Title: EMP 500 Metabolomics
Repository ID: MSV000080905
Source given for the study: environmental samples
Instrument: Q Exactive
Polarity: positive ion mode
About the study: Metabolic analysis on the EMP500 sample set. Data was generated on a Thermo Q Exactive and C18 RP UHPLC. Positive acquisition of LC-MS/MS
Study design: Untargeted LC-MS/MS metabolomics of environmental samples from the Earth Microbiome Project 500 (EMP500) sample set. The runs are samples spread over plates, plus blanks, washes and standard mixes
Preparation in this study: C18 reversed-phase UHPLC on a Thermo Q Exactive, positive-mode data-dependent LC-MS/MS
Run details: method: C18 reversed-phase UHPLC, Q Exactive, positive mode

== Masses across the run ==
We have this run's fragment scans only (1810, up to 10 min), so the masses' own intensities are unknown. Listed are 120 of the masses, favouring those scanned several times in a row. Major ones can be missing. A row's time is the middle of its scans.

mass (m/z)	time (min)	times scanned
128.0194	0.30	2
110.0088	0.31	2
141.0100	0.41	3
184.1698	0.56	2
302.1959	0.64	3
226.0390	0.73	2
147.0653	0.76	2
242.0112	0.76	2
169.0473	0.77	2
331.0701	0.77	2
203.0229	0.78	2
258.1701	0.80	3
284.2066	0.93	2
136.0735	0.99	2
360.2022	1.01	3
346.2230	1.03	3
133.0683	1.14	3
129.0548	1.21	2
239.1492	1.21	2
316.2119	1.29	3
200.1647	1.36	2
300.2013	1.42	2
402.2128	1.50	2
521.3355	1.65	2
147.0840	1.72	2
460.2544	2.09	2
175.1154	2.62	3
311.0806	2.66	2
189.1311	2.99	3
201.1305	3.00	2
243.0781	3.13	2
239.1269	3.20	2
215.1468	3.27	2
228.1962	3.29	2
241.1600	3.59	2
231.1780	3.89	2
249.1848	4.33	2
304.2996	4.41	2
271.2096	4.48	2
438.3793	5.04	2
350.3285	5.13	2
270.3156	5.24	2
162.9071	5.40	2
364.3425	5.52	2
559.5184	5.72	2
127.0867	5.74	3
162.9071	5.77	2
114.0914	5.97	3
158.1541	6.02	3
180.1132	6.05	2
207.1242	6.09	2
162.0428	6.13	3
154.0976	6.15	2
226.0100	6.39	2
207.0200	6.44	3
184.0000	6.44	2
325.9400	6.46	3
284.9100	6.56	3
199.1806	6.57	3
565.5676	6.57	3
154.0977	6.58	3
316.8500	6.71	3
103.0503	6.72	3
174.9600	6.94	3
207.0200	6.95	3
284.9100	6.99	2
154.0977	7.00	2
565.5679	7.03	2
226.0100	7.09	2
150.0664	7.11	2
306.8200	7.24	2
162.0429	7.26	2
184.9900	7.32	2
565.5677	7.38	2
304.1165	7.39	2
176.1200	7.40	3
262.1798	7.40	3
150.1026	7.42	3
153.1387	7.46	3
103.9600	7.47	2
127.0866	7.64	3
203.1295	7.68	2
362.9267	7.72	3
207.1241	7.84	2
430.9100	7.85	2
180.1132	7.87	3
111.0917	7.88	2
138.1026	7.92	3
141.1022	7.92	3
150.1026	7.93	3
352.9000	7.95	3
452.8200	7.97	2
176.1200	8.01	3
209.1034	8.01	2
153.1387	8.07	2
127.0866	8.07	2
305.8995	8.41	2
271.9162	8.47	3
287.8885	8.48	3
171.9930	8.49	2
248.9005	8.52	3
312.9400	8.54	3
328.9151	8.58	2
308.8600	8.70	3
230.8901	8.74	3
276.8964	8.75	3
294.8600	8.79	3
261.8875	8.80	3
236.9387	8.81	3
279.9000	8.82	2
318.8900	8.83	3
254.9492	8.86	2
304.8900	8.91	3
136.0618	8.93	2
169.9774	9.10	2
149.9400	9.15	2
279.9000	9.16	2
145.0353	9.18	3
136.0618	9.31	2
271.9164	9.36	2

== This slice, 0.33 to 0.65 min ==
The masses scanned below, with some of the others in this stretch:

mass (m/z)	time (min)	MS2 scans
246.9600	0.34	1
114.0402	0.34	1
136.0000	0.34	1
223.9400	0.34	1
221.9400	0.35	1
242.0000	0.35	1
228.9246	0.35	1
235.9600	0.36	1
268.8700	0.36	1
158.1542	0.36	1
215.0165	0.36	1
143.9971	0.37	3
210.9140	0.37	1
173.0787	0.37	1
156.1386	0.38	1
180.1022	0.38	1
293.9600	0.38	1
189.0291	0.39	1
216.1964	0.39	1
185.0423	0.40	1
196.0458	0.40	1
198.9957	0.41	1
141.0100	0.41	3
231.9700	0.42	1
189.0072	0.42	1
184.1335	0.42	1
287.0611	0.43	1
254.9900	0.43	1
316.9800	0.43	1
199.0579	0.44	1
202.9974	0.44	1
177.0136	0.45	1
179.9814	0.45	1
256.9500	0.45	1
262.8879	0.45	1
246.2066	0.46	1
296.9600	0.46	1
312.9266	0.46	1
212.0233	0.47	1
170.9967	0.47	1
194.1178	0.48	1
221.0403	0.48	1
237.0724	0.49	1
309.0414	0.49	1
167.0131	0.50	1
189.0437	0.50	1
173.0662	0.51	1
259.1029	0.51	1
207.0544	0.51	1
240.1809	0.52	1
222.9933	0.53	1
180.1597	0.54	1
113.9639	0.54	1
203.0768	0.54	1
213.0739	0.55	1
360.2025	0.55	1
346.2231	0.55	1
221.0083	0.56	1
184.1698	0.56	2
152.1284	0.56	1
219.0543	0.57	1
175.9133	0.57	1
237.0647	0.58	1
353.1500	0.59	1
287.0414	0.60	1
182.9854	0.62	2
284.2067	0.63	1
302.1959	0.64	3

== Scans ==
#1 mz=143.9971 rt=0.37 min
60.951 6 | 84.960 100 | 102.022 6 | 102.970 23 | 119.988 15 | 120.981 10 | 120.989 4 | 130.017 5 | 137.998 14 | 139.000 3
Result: Reads as inorganic or metal-containing ion.

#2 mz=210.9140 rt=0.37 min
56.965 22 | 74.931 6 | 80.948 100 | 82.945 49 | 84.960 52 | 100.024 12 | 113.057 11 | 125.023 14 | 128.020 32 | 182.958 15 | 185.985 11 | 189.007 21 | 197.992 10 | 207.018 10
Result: Reads as inorganic or metal-containing ion.

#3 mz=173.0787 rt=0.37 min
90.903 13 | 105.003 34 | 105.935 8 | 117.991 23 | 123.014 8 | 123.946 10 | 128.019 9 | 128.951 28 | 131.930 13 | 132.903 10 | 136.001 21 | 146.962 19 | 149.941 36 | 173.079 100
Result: Tentative composition C6H14NaO4+. A better scan would help confirm this. Some main peaks are unassigned, so the spectrum may be mixed.

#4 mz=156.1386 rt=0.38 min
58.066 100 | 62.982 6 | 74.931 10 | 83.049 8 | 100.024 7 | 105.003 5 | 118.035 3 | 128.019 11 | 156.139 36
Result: [M+H]+ of C9H17NO; best candidate, uncertain: Triacetonamine, CC1(C)CC(=O)CC(C)(C)N1.
Peak assignments: 58.066: C3H8N+ loss of C6H10O; 83.049: C5H7O+ loss of C4H11N; 156.139: precursor
Possible structures for C9H17NO [M+H]+ (probability): Triacetonamine, CC1(C)CC(=O)CC(C)(C)N1 0.65; 2,2,6,6-tetramethylpiperidin-3-one, CC1(C)CCC(=O)C(C)(C)N1 0.03; not listed 0.32

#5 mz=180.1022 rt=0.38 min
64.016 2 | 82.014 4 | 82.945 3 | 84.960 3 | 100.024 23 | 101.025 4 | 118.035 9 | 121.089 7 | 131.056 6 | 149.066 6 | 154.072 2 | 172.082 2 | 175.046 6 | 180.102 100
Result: Tentative composition C10H14NO2+.

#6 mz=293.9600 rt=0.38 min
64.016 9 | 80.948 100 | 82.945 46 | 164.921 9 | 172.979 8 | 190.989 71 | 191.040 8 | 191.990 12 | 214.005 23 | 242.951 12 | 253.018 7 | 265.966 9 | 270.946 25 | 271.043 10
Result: Reads as inorganic or metal-containing ion.

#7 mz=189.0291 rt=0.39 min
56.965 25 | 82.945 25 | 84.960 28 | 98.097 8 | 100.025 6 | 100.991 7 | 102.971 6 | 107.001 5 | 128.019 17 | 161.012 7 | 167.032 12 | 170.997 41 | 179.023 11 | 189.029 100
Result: Tentative composition C5H11NaO4P+. This ion alone may not settle the call.

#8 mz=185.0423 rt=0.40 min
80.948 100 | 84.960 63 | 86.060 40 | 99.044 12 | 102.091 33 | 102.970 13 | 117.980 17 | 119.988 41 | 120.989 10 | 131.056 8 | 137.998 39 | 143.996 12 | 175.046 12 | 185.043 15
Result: Tentative composition C6H10NaO5+. A better scan would help confirm this. Some main peaks are unassigned, so the spectrum may be mixed.

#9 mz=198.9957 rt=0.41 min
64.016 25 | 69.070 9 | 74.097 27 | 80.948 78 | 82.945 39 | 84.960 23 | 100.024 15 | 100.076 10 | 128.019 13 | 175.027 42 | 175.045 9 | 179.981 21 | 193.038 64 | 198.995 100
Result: No annotation.

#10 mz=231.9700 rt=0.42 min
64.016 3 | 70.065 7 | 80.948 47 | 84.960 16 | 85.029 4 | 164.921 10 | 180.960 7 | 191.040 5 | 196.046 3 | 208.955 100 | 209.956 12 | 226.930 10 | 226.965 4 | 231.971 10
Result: Reads as inorganic or metal-containing ion.

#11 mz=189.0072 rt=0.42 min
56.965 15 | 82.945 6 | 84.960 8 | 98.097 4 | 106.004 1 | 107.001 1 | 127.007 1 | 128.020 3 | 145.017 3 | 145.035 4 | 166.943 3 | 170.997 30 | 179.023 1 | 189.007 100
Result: Likely calcium adduct ion: CaC5H9O5+.

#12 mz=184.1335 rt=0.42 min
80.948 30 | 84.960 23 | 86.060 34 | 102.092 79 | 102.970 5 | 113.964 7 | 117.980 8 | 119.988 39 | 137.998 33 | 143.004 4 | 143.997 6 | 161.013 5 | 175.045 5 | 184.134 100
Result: Tentative composition C10H18NO2+. A better scan would help confirm this.

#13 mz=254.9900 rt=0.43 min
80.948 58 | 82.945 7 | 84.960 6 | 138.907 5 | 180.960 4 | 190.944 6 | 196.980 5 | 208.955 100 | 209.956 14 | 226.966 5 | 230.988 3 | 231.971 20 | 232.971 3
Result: Reads as inorganic or metal-containing ion.

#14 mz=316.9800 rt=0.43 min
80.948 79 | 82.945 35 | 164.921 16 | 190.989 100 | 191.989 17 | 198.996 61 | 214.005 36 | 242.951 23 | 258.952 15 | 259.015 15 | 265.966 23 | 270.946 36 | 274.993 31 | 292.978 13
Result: Reads as inorganic or metal-containing ion.

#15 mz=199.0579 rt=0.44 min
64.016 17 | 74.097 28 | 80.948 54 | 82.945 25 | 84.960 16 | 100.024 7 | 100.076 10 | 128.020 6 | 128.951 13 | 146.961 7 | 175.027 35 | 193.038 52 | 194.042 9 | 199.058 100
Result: Ion formula C7H12NaO5+; adduct and structure open. A better scan would help confirm this.

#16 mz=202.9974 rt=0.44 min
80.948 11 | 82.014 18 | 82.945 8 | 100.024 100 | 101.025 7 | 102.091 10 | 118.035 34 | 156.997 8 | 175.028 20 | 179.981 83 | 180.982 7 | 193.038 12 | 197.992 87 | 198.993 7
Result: Likely magnesium adduct ion: MgC4H7N2O4S+.

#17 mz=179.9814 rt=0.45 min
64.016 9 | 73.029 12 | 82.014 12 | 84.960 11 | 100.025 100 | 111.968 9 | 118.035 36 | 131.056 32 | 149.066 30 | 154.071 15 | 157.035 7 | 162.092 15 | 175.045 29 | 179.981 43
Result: Precursor loses SO3 to 100.025.

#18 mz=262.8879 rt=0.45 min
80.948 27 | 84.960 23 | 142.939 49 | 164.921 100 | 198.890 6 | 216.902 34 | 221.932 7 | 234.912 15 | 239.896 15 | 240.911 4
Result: Reads as inorganic or metal-containing ion.

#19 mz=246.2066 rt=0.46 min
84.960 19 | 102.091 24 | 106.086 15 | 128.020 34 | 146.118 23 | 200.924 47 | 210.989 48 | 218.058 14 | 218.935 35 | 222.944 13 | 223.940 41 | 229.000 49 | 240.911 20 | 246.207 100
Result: Tentative composition C13H28NO3+. A better scan would help confirm this. Some main peaks are unassigned, so the spectrum may be mixed.

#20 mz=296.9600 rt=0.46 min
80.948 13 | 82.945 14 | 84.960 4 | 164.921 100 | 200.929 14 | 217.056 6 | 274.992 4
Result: Reads as inorganic or metal-containing ion.

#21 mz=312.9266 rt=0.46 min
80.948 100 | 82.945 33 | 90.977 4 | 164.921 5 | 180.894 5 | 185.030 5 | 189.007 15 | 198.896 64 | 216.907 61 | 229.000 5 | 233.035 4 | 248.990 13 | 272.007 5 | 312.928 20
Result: Reads as inorganic or metal-containing ion.

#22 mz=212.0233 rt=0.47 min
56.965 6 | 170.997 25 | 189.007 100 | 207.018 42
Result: Reads as metal adduct ion. A better scan would help confirm this.

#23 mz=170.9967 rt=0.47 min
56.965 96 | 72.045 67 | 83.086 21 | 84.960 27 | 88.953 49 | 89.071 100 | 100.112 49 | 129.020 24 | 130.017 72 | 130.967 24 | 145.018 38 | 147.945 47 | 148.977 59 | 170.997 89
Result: Reads as inorganic or metal-containing ion. A better scan would help confirm this.

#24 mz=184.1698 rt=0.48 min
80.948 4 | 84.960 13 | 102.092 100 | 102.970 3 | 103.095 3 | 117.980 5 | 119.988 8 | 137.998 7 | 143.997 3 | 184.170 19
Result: Ion C11H22NO+, likely [M+H]+ of C11H21NO; structure open.
Peak assignments: 102.092: C5H12NO+ loss of C6H10; 184.170: precursor

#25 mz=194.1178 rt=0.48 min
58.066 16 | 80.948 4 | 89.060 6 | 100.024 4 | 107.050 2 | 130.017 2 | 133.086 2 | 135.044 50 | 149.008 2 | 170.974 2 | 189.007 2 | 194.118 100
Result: Ion C11H16NO2+, likely [M+H]+ of C11H15NO2; structure open. A better scan would help confirm this.
Peak assignments: 58.066: C3H8N+; 107.050: C7H7O+ loss of C4H9NO; 135.044: C8H7O2+ loss of C3H9N; 194.118: precursor
Possible structures for C11H15NO2 [M+H]+ (probability): Butyl 4-aminobenzoate, CCCCOC(=O)c1ccc(N)cc1 0.19; CNC(C)Cc1cccc(C(=O)O)c1 (in silico) 0.03; CC(N)CCc1ccc2cc1OCO2 0.03; not listed 0.75

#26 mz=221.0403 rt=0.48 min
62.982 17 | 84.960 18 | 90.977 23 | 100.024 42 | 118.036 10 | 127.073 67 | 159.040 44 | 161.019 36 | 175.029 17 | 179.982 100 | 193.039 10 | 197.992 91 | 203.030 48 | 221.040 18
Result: Precursor loses H2O to 203.030, C2H4O2 to 161.019.

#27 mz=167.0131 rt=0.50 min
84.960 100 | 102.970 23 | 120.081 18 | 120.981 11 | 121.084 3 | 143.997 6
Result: Likely calcium adduct ion: CaC5H7N2O2+.

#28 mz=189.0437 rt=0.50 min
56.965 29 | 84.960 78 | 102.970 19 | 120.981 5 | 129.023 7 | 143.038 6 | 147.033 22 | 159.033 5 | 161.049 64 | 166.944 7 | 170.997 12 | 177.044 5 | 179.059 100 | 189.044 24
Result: Likely calcium adduct ion: CaC6H13O4+.

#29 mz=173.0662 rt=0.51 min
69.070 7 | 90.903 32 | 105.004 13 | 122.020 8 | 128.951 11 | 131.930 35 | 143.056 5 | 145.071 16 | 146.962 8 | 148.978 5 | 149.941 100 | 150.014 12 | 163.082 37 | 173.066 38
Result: Precursor loses CO to 145.071, C5H8 to 105.004.

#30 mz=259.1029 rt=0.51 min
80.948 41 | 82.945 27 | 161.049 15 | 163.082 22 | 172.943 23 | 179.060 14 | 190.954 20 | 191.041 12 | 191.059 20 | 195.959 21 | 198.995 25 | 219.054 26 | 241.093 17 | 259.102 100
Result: Precursor loses H2O to 241.093, C5H8 to 191.041.

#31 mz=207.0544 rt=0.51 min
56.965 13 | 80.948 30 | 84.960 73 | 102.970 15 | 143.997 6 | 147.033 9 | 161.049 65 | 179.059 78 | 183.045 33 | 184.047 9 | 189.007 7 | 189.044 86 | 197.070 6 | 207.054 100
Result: Likely calcium adduct ion: CaC6H15O5+.

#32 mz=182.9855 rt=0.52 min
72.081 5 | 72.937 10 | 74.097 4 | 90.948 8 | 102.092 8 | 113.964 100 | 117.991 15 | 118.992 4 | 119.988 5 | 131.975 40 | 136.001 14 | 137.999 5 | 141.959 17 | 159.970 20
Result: Reads as inorganic or metal-containing ion.

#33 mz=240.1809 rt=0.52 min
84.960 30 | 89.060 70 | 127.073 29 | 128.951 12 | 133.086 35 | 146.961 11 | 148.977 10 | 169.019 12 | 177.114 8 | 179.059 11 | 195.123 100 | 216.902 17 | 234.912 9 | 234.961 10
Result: Ion C10H26NO5+, likely [M+NH4]+ of C10H22O5; structure open. Likely class: Organooxygen compounds. A better scan would help confirm this.
Peak assignments: 89.060: C4H9O2+; 195.123: C8H19O5+ loss of C2H7N
Possible structures for C10H22O5 [M+NH4]+ (probability): 3,6,9,12-Tetraoxatetradecan-1-ol, CCOCCOCCOCCOCCO 0.39; not listed 0.61

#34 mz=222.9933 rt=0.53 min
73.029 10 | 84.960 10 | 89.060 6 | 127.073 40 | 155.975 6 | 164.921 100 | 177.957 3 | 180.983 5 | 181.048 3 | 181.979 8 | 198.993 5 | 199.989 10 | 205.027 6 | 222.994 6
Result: No annotation.

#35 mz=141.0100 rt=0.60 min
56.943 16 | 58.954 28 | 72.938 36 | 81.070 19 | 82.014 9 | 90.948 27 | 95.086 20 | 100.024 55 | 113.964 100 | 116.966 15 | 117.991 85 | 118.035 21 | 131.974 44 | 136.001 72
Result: No confident match or formula.

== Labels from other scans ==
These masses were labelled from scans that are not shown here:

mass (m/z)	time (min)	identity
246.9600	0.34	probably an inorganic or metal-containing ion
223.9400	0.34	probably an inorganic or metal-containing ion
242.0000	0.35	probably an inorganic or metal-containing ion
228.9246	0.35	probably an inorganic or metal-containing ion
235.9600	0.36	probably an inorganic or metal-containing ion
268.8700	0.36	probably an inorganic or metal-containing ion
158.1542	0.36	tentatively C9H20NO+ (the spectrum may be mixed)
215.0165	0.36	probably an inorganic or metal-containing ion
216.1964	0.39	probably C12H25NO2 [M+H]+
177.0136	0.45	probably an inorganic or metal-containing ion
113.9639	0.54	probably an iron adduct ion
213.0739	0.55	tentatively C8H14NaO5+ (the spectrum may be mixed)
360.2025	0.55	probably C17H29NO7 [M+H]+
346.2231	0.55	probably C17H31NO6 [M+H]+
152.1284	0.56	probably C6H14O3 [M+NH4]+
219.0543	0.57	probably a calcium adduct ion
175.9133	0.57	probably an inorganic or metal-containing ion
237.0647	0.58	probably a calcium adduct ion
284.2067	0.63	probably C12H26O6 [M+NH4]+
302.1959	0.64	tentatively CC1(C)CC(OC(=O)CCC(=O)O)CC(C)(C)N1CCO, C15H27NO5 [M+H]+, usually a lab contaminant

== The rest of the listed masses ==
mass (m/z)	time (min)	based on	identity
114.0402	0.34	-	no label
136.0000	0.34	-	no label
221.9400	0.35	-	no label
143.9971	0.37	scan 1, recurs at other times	probably an inorganic or metal-containing ion (perhaps background, or a peak's tail)
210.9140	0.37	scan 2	probably an inorganic or metal-containing ion
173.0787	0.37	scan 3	tentatively C6H14NaO4+ (the spectrum may be mixed)
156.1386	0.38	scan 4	tentatively Triacetonamine, C9H17NO [M+H]+, usually a lab contaminant
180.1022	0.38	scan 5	tentatively C10H14NO2+
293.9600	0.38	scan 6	probably an inorganic or metal-containing ion
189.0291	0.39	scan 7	tentatively C5H11NaO4P+
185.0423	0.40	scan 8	tentatively C6H10NaO5+ (the spectrum may be mixed)
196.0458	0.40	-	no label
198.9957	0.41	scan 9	no label
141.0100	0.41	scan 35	no label
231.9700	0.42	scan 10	probably an inorganic or metal-containing ion
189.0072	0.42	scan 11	probably a calcium adduct ion
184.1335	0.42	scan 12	tentatively C10H18NO2+
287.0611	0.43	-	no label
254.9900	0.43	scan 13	probably an inorganic or metal-containing ion
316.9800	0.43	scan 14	probably an inorganic or metal-containing ion
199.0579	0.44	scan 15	probably C7H12NaO5+
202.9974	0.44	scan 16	probably a magnesium adduct ion
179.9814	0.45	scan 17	no label
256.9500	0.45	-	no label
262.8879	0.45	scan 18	probably an inorganic or metal-containing ion
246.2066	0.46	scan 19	tentatively C13H28NO3+ (the spectrum may be mixed)
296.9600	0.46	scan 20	probably an inorganic or metal-containing ion
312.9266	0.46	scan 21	probably an inorganic or metal-containing ion
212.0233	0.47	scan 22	probably a metal adduct ion
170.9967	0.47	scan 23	probably an inorganic or metal-containing ion
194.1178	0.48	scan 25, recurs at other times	probably C11H15NO2 [M+H]+ (perhaps background, or a peak's tail)
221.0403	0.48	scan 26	no label
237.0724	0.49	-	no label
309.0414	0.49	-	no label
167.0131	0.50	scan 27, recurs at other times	probably a calcium adduct ion (perhaps background, or a peak's tail)
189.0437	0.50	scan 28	probably a calcium adduct ion
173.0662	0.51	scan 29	no label
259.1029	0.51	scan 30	no label
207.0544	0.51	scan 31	probably a calcium adduct ion
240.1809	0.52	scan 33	probably C10H22O5 [M+NH4]+
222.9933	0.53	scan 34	no label
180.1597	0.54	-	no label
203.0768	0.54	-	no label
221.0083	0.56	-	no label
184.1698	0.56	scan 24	probably C11H21NO [M+H]+
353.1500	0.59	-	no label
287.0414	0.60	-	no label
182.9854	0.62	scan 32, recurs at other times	probably an inorganic or metal-containing ion (perhaps background, or a peak's tail)